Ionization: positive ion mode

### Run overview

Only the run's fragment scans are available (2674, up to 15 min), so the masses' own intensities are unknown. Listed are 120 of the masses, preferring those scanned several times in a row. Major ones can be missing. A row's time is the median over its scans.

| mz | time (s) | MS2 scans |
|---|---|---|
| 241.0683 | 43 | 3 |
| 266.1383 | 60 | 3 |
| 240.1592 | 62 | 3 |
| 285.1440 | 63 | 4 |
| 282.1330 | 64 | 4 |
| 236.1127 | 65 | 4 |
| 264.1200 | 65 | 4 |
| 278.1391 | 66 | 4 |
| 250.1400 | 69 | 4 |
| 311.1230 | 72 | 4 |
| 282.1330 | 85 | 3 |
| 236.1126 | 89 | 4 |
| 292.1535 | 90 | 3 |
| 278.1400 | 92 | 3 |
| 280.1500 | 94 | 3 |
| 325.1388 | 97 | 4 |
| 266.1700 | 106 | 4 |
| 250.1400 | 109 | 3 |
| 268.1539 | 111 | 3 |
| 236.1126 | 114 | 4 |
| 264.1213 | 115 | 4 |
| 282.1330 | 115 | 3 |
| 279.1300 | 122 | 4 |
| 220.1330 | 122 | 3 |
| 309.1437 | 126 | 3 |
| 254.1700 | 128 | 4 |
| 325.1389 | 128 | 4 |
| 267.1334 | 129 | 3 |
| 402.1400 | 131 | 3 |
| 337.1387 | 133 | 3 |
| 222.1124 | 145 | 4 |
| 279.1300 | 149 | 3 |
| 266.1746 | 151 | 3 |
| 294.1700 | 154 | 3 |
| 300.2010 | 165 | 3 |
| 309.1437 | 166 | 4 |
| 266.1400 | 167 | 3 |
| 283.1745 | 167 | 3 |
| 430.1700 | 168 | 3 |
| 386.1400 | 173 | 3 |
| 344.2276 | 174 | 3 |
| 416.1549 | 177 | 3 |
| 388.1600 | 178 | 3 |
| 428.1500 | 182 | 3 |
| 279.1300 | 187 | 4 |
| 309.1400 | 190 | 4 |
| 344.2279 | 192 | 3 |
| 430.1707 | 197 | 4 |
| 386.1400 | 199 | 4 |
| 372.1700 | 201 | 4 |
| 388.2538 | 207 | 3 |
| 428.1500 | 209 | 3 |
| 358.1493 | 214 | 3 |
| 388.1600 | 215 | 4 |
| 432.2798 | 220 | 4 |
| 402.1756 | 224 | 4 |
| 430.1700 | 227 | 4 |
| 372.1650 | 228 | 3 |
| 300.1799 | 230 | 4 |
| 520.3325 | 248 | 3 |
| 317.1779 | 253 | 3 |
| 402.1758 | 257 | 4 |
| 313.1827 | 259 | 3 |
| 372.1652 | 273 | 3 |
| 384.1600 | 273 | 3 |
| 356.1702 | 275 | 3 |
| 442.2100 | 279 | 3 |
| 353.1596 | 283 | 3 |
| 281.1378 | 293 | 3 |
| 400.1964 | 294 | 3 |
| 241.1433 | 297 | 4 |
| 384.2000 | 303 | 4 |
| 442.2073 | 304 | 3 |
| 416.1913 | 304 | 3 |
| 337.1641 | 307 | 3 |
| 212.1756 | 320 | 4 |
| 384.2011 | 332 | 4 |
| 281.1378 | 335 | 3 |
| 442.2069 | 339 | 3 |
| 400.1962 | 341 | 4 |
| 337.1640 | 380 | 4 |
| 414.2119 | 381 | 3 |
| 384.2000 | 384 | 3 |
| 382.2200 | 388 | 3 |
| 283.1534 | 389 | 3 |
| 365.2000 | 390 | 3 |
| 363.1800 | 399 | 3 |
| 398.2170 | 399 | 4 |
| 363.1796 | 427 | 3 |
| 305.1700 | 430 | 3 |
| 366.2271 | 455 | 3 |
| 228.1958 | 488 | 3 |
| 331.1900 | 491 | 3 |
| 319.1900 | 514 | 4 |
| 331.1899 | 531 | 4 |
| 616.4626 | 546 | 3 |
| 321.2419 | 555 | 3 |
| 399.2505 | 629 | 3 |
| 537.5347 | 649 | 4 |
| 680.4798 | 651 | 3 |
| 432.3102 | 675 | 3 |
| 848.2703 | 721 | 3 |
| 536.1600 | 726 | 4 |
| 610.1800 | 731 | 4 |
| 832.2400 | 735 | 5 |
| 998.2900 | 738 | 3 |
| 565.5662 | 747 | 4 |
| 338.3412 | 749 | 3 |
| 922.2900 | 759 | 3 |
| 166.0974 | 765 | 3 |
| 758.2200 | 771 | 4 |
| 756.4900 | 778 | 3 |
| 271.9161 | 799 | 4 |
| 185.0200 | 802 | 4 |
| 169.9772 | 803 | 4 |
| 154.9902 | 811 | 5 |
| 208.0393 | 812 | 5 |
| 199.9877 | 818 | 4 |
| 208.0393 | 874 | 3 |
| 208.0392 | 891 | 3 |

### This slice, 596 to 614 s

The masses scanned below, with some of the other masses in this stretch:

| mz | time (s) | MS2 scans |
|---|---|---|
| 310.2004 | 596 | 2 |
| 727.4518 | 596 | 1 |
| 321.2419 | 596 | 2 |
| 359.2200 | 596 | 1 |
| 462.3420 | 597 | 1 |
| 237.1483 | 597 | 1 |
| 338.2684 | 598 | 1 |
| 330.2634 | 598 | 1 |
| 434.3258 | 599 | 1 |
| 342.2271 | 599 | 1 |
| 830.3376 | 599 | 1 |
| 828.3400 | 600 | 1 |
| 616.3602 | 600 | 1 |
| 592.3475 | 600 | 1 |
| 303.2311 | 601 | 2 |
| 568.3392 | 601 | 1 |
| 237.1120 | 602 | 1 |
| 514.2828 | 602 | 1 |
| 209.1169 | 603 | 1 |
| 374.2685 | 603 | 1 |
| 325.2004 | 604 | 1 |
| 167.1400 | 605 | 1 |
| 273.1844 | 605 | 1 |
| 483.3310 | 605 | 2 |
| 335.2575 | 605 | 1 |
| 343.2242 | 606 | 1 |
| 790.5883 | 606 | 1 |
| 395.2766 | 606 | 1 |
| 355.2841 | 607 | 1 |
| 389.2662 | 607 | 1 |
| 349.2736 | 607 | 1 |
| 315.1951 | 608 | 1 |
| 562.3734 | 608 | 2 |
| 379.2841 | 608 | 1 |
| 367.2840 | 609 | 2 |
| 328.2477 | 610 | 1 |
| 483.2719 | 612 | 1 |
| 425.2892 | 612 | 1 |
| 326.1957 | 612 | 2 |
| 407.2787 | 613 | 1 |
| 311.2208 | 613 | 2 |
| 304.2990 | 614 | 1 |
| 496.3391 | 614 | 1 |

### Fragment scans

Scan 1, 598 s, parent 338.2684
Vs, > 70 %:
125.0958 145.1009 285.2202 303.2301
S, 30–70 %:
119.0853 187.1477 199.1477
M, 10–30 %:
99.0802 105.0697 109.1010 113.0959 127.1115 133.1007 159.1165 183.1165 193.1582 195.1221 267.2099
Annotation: Likely formula C20H32O3 ([M+NH4]+, ion C20H36NO3+).
Peak formulas, by exact mass: 303.2301 = C20H31O2+ (H2O + NH3 lost) | 285.2202 = C20H29O+ (2 H2O + NH3 lost) | 267.2099 = C20H27+ | 193.1582 = C13H21O+ | 183.1165 = C14H15+ | 159.1165 = C12H15+ | 127.1115 = C8H15O+ | 125.0958 = C8H13O+ | 119.0853 = C9H11+ | 113.0959 = C7H13O+ | 109.1010 = C8H13+ | 105.0697 = C8H9+ | 99.0802 = C6H11O+

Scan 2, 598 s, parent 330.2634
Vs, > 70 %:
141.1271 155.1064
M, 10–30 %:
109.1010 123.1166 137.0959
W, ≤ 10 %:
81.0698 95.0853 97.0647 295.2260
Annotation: Likely formula C18H32O4 ([M+NH4]+, ion C18H36NO4+). Class: Fatty Acyls.
Peak formulas, by exact mass: 295.2260 = C18H31O3+ (H2O + NH3 lost) | 155.1064 = C9H15O2+ | 141.1271 = C9H17O+ | 137.0959 = C9H13O+ | 123.1166 = C9H15+ | 109.1010 = C8H13+ | 97.0647 = C6H9O+ | 95.0853 = C7H11+ | 81.0698 = C6H9+

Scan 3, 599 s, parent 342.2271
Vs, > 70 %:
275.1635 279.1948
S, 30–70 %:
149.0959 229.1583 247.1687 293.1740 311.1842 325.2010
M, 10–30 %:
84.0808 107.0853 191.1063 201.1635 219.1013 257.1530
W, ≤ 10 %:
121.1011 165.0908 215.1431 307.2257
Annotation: The ion is C18H32NO5+.
Peak formulas, by exact mass: 325.2010 = C18H29O5+ (NH3 lost) | 311.1842 = C17H27O5+ (CH5N lost) | 293.1740 = C17H25O4+ | 279.1948 = C17H27O3+ (CH5NO2 lost) | 275.1635 = C17H23O3+ | 257.1530 = C17H21O2+ | 247.1687 = C16H23O2+ | 229.1583 = C16H21O+ | 215.1431 = C15H19O+ | 201.1635 = C15H21+ | 165.0908 = C10H13O2+ | 149.0959 = C10H13O+ | 107.0853 = C8H11+

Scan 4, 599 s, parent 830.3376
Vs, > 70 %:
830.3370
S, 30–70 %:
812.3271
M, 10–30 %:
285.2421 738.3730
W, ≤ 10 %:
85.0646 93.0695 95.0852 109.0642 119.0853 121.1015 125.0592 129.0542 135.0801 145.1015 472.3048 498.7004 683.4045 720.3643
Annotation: Neutral losses: H2O to 812.3271. Small ions: 135.0801 C9H11O+, 129.0542 C6H9O3+, 125.0592 C7H9O2+, 119.0853 C9H11+, 95.0852 C7H11+, 93.0695 C7H9+, 85.0646 C5H9O+.

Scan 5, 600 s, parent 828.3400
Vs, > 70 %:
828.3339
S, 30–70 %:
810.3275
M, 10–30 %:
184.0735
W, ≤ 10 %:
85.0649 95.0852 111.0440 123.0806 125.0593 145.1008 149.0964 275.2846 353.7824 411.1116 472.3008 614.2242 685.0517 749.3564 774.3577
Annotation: Neutral losses: H2O to 810.3275. Small ions: 149.0964 C10H13O+, 125.0593 C7H9O2+, 123.0806 C8H11O+, 111.0440 C6H7O2+, 95.0852 C7H11+, 85.0649 C5H9O+.

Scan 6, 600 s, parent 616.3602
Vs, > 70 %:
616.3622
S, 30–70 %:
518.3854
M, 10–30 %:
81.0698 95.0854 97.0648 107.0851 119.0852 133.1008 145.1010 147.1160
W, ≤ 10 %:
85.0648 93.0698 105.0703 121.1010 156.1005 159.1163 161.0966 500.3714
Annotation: Small ions: 159.1163 C12H15+, 147.1160 C11H15+, 119.0852 C9H11+, 107.0851 C8H11+, 105.0703 C8H9+, 97.0648 C6H9O+, 95.0854 C7H11+, 93.0698 C7H9+, 85.0648 C5H9O+, 81.0698 C6H9+.

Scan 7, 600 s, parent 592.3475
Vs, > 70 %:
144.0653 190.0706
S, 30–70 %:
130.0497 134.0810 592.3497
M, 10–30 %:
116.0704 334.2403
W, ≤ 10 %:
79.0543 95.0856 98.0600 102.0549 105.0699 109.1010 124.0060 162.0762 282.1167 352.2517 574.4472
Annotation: Best ion formula, uncertain: C32H50NO9+. A better scan would help confirm this.
Peak formulas, by exact mass: 592.3497 = C32H50NO9+ (precursor) | 282.1167 = C10H20NO8+ | 190.0706 = C7H12NO5+ | 162.0762 = C6H12NO4+ | 144.0653 = C6H10NO3+ | 134.0810 = C5H12NO3+ | 130.0497 = C5H8NO3+ | 116.0704 = C5H10NO2+ | 109.1010 = C8H13+ | 105.0699 = C8H9+ | 102.0549 = C4H8NO2+ | 98.0600 = C5H8NO+ | 95.0856 = C7H11+ | 79.0543 = C6H7+

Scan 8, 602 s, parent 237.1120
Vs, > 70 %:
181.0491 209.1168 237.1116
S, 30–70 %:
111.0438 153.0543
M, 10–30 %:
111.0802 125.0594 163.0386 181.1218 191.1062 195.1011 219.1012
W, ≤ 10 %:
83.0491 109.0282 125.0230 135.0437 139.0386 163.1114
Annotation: The ion is C13H17O4+.
Peak formulas, by exact mass: 237.1116 = C13H17O4+ (precursor) | 219.1012 = C13H15O3+ (H2O lost) | 209.1168 = C12H17O3+ (CO lost) | 195.1011 = C11H15O3+ (C2H2O lost) | 191.1062 = C12H15O2+ (CH2O2 lost) | 181.1218 = C11H17O2+ (C2O2 lost) | 181.0491 = C9H9O4+ (C4H8 lost) | 163.1114 = C11H15O+ (C2H2O3 lost) | 163.0386 = C9H7O3+ (C4H10O lost) | 153.0543 = C8H9O3+ (C5H8O lost) | 139.0386 = C7H7O3+ (C6H10O lost) | 135.0437 = C8H7O2+ | 125.0594 = C7H9O2+ | 125.0230 = C6H5O3+ | 111.0802 = C7H11O+ | 111.0438 = C6H7O2+ | 109.0282 = C6H5O2+ | 83.0491 = C5H7O+

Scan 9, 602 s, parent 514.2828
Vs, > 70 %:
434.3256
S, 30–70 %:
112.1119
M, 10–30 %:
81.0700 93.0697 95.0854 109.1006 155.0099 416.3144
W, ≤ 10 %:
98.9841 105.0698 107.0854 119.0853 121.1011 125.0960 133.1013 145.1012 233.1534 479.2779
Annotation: Neutral losses: SO3 to 434.3256. Formula candidates: C26H44NO7S+ 0.69. Assuming C26H44NO7S+: fragments: 434.3256 C26H44NO4+, 416.3144 C26H42NO3+, 233.1534 C15H21O2+, 125.0960 C8H13O+, 119.0853 C9H11+, 112.1119 C7H14N+, 109.1006 C8H13+, 107.0854 C8H11+, 105.0698 C8H9+, 95.0854 C7H11+, 93.0697 C7H9+, 81.0700 C6H9+.

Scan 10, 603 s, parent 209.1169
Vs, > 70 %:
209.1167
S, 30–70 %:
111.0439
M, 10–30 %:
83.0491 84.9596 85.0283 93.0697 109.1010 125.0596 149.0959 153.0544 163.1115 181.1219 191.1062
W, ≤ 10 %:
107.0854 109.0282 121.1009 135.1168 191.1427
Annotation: The ion is C12H17O3+.
Peak formulas, by exact mass: 209.1167 = C12H17O3+ (precursor) | 191.1062 = C12H15O2+ (H2O lost) | 181.1219 = C11H17O2+ (CO lost) | 163.1115 = C11H15O+ (CH2O2 lost) | 153.0544 = C8H9O3+ (C4H8 lost) | 149.0959 = C10H13O+ (C2H4O2 lost) | 135.1168 = C10H15+ (C2H2O3 lost) | 125.0596 = C7H9O2+ (C5H8O lost) | 111.0439 = C6H7O2+ (C6H10O lost) | 109.1010 = C8H13+ | 109.0282 = C6H5O2+ | 107.0854 = C8H11+ | 93.0697 = C7H9+ | 85.0283 = C4H5O2+ | 83.0491 = C5H7O+

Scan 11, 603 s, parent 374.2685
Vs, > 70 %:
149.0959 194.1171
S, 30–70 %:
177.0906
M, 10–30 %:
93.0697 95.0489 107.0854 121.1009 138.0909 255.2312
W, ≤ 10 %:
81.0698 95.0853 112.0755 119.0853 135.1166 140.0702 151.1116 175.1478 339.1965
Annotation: The ion is C23H36NO3+.
Peak formulas, by exact mass: 255.2312 = C16H31O2+ | 194.1171 = C11H16NO2+ | 177.0906 = C11H13O2+ | 175.1478 = C13H19+ | 151.1116 = C10H15O+ | 149.0959 = C10H13O+ | 140.0702 = C7H10NO2+ | 138.0909 = C8H12NO+ | 135.1166 = C10H15+ | 119.0853 = C9H11+ | 112.0755 = C6H10NO+ | 107.0854 = C8H11+ | 95.0853 = C7H11+ | 95.0489 = C6H7O+ | 93.0697 = C7H9+ | 81.0698 = C6H9+

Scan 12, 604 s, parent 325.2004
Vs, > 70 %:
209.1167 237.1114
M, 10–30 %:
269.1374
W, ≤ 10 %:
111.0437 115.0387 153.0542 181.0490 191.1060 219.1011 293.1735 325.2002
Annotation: Best ion formula, uncertain: C18H29O5+.
Peak formulas, by exact mass: 325.2002 = C18H29O5+ (precursor) | 293.1735 = C17H25O4+ (CH4O lost) | 269.1374 = C14H21O5+ (C4H8 lost) | 237.1114 = C13H17O4+ (C5H12O lost) | 209.1167 = C12H17O3+ | 191.1060 = C12H15O2+ | 181.0490 = C9H9O4+ | 153.0542 = C8H9O3+ | 111.0437 = C6H7O2+

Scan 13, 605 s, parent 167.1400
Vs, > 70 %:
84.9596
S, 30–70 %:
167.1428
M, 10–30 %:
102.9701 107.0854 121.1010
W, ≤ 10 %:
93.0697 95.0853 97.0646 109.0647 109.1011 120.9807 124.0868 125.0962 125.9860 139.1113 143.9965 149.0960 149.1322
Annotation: Best ion formula, uncertain: C11H19O+. Some main peaks are unassigned, so the spectrum may be mixed.

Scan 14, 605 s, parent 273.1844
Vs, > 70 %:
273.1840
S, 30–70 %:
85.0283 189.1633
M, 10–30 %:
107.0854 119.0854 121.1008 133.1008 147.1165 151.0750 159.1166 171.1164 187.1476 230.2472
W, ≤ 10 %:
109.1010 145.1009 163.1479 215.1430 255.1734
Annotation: The ion is C18H25O2+.
Peak formulas, by exact mass: 273.1840 = C18H25O2+ (precursor) | 255.1734 = C18H23O+ (H2O lost) | 215.1430 = C15H19O+ (C3H6O lost) | 189.1633 = C14H21+ (C4H4O2 lost) | 187.1476 = C14H19+ (C4H6O2 lost) | 171.1164 = C13H15+ | 163.1479 = C12H19+ | 159.1166 = C12H15+ | 151.0750 = C9H11O2+ | 147.1165 = C11H15+ | 119.0854 = C9H11+ | 109.1010 = C8H13+ | 107.0854 = C8H11+ | 85.0283 = C4H5O2+

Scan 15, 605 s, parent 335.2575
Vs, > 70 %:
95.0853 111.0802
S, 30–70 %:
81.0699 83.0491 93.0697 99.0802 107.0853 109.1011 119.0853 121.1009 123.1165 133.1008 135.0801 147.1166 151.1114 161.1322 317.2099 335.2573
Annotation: The ion is C21H35O3+. May be an in-source fragment.
Peak formulas, by exact mass: 335.2573 = C21H35O3+ (precursor) | 161.1322 = C12H17+ | 151.1114 = C10H15O+ | 147.1166 = C11H15+ | 135.0801 = C9H11O+ | 123.1165 = C9H15+ | 119.0853 = C9H11+ | 111.0802 = C7H11O+ | 109.1011 = C8H13+ | 107.0853 = C8H11+ | 99.0802 = C6H11O+ | 95.0853 = C7H11+ | 93.0697 = C7H9+ | 83.0491 = C5H7O+ | 81.0699 = C6H9+

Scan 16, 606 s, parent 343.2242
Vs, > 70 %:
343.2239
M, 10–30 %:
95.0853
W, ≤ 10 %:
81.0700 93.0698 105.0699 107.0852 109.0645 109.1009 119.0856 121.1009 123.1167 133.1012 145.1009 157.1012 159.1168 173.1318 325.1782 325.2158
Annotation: Best ion formula, uncertain: C20H32NaO3+.
Peak formulas, by exact mass: 343.2239 = C20H32NaO3+ (precursor) | 173.1318 = C13H17+ | 159.1168 = C12H15+ | 157.1012 = C12H13+ | 123.1167 = C9H15+ | 119.0856 = C9H11+ | 109.1009 = C8H13+ | 109.0645 = C7H9O+ | 107.0852 = C8H11+ | 105.0699 = C8H9+ | 95.0853 = C7H11+ | 93.0698 = C7H9+ | 81.0700 = C6H9+

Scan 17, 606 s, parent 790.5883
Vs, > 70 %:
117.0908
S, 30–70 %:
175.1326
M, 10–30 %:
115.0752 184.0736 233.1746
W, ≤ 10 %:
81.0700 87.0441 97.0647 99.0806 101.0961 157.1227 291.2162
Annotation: [M+NH4]+ of C39H80O14, probably CC(O)COC(C)COC(C)COC(C)COC(C)COC(C)COC(C)COC(C)COC(C)COC(C)COC(C)COC(C)COC(C)CO. Class: Organooxygen compounds.
Ranked candidates for C39H80O14 [M+NH4]+: 0.76 CC(O)COC(C)COC(C)COC(C)COC(C)COC(C)COC(C)COC(C)COC(C)COC(C)COC(C)COC(C)COC(C)CO | 0.24 other
Peak formulas, by exact mass: 291.2162 = C15H31O5+ | 233.1746 = C12H25O4+ | 175.1326 = C9H19O3+ | 157.1227 = C9H17O2+ | 117.0908 = C6H13O2+ | 115.0752 = C6H11O2+ | 101.0961 = C6H13O+ | 99.0806 = C6H11O+ | 97.0647 = C6H9O+ | 81.0700 = C6H9+

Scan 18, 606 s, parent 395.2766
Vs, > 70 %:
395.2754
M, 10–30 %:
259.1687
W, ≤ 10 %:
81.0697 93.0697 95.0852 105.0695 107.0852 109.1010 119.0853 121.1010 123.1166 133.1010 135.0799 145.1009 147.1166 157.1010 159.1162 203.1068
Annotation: Small ions: 159.1162 C12H15+, 157.1010 C12H13+, 147.1166 C11H15+, 135.0799 C9H11O+, 123.1166 C9H15+, 119.0853 C9H11+, 109.1010 C8H13+, 107.0852 C8H11+, 105.0695 C8H9+, 95.0852 C7H11+, 93.0697 C7H9+, 81.0697 C6H9+.

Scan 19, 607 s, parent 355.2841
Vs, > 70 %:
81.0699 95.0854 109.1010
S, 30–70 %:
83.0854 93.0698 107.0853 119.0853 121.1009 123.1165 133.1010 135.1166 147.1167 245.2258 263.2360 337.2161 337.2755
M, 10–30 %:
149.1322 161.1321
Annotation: Likely formula C21H38O4 ([M+H]+, ion C21H39O4+).
Peak formulas, by exact mass: 263.2360 = C18H31O+ (C3H8O3 lost) | 245.2258 = C18H29+ | 161.1321 = C12H17+ | 149.1322 = C11H17+ | 147.1167 = C11H15+ | 135.1166 = C10H15+ | 123.1165 = C9H15+ | 119.0853 = C9H11+ | 109.1010 = C8H13+ | 107.0853 = C8H11+ | 95.0854 = C7H11+ | 93.0698 = C7H9+ | 83.0854 = C6H11+ | 81.0699 = C6H9+

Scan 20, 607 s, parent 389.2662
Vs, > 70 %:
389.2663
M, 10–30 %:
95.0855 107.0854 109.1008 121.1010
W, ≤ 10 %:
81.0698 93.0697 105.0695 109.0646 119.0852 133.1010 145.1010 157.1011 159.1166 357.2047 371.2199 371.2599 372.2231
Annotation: The ion is C22H38NaO4+. This ion alone may not settle the call.
Peak formulas, by exact mass: 389.2663 = C22H38NaO4+ (precursor) | 159.1166 = C12H15+ | 157.1011 = C12H13+ | 119.0852 = C9H11+ | 109.1008 = C8H13+ | 109.0646 = C7H9O+ | 107.0854 = C8H11+ | 105.0695 = C8H9+ | 95.0855 = C7H11+ | 93.0697 = C7H9+ | 81.0698 = C6H9+

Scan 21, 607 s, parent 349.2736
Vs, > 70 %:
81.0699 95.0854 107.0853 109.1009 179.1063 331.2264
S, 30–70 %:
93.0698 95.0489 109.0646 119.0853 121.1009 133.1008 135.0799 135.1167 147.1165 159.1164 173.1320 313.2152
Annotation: The ion is C22H37O3+.
Peak formulas, by exact mass: 179.1063 = C11H15O2+ | 173.1320 = C13H17+ | 159.1164 = C12H15+ | 147.1165 = C11H15+ | 135.1167 = C10H15+ | 135.0799 = C9H11O+ | 119.0853 = C9H11+ | 109.1009 = C8H13+ | 109.0646 = C7H9O+ | 107.0853 = C8H11+ | 95.0854 = C7H11+ | 95.0489 = C6H7O+ | 93.0698 = C7H9+ | 81.0699 = C6H9+

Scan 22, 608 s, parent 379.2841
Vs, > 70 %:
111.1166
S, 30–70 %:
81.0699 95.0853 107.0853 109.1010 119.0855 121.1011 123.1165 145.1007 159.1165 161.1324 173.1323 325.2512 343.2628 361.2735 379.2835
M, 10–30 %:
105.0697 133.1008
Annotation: The ion is C23H39O4+.
Peak formulas, by exact mass: 379.2835 = C23H39O4+ (precursor) | 361.2735 = C23H37O3+ (H2O lost) | 343.2628 = C23H35O2+ (2 H2O lost) | 325.2512 = C23H33O+ (3 H2O lost) | 173.1323 = C13H17+ | 161.1324 = C12H17+ | 159.1165 = C12H15+ | 123.1165 = C9H15+ | 119.0855 = C9H11+ | 111.1166 = C8H15+ | 109.1010 = C8H13+ | 107.0853 = C8H11+ | 105.0697 = C8H9+ | 95.0853 = C7H11+ | 81.0699 = C6H9+

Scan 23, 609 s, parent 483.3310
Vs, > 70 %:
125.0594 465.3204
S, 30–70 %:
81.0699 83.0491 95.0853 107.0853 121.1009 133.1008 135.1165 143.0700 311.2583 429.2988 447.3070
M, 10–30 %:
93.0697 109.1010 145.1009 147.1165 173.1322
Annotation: The ion is C27H47O7+.
Peak formulas, by exact mass: 465.3204 = C27H45O6+ (H2O lost) | 429.2988 = C27H41O4+ (3 H2O lost) | 311.2583 = C19H35O3+ | 173.1322 = C13H17+ | 147.1165 = C11H15+ | 143.0700 = C7H11O3+ | 135.1165 = C10H15+ | 125.0594 = C7H9O2+ | 109.1010 = C8H13+ | 107.0853 = C8H11+ | 95.0853 = C7H11+ | 93.0697 = C7H9+ | 83.0491 = C5H7O+ | 81.0699 = C6H9+

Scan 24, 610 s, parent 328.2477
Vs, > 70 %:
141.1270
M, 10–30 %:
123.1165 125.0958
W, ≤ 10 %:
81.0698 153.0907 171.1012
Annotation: The ion is C18H34NO4+.
Peak formulas, by exact mass: 171.1012 = C9H15O3+ | 153.0907 = C9H13O2+ | 141.1270 = C9H17O+ | 125.0958 = C8H13O+ | 123.1165 = C9H15+

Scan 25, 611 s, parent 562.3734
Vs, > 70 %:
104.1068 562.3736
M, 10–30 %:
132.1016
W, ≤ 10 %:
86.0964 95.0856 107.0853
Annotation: Best ion formula, uncertain: C32H52NO7+. Class: Glycerolipids.
Peak formulas, by exact mass: 562.3736 = C32H52NO7+ (precursor) | 132.1016 = C6H14NO2+ | 104.1068 = C5H14NO+ | 86.0964 = C5H12N+

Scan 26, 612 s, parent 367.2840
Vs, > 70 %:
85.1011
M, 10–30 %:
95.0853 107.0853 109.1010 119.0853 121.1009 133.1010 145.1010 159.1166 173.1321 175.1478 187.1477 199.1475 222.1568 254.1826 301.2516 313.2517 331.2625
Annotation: The ion is C22H39O4+.
Peak formulas, by exact mass: 331.2625 = C22H35O2+ (2 H2O lost) | 313.2517 = C22H33O+ (3 H2O lost) | 301.2516 = C21H33O+ | 199.1475 = C15H19+ | 187.1477 = C14H19+ | 175.1478 = C13H19+ | 173.1321 = C13H17+ | 159.1166 = C12H15+ | 119.0853 = C9H11+ | 109.1010 = C8H13+ | 107.0853 = C8H11+ | 95.0853 = C7H11+ | 85.1011 = C6H13+

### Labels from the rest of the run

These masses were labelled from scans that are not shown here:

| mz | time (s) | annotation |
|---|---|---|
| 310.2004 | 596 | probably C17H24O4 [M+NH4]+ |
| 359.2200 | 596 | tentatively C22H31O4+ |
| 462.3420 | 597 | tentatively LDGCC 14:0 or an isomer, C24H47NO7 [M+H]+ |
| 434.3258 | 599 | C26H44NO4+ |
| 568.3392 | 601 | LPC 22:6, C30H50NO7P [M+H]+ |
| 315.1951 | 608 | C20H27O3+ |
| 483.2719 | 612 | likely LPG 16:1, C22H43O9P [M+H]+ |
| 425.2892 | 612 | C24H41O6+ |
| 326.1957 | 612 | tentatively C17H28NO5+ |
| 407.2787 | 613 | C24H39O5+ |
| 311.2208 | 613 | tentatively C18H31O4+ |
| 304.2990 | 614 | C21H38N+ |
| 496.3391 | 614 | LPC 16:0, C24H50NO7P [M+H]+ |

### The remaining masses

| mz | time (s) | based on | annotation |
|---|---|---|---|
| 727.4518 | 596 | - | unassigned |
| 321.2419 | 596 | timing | probably [M+H]+ of the molecule that gives 338.2684 (C20H32O3) |
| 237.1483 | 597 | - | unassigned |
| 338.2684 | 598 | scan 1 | probably C20H32O3 [M+NH4]+ |
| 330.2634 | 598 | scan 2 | probably C18H32O4 [M+NH4]+ |
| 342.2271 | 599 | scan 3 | C18H32NO5+ |
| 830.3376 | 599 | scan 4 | unassigned |
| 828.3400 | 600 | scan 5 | unassigned |
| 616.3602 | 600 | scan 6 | unassigned |
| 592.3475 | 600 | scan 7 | tentatively C32H50NO9+ |
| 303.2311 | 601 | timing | probably [M+H-H2O]+ of the molecule that gives 338.2684 (C20H32O3) |
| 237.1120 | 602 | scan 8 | C13H17O4+ |
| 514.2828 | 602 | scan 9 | unassigned |
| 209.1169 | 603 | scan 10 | C12H17O3+ |
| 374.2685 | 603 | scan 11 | C23H36NO3+ |
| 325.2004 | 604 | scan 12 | tentatively C18H29O5+ |
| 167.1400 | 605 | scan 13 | tentatively C11H19O+ (the spectrum may be mixed) |
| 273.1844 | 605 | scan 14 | C18H25O2+ |
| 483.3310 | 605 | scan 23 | C27H47O7+ |
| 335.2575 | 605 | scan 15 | C21H35O3+ |
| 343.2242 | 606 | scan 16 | tentatively C20H32NaO3+ |
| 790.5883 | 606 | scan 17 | likely CC(O)COC(C)COC(C)COC(C)COC(C)COC(C)COC(C)COC(C)COC(C)COC(C)COC(C)COC(C)COC(C)CO, C39H80O14 [M+NH4]+, usually a lab contaminant |
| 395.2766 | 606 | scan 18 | unassigned |
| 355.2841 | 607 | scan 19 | probably C21H38O4 [M+H]+ |
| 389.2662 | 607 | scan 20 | probably C22H38NaO4+ |
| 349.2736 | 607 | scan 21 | C22H37O3+ |
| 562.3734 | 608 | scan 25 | tentatively C32H52NO7+ |
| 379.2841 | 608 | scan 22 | C23H39O4+ |
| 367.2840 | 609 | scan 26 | C22H39O4+ |
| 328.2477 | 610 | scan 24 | C18H34NO4+ |

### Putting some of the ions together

- At 598 s, 3 masses probably come from one molecule, C20H32O3: 338.2684 [M+NH4]+, 321.2419 [M+H]+ and 303.2311 [M+H-H2O]+.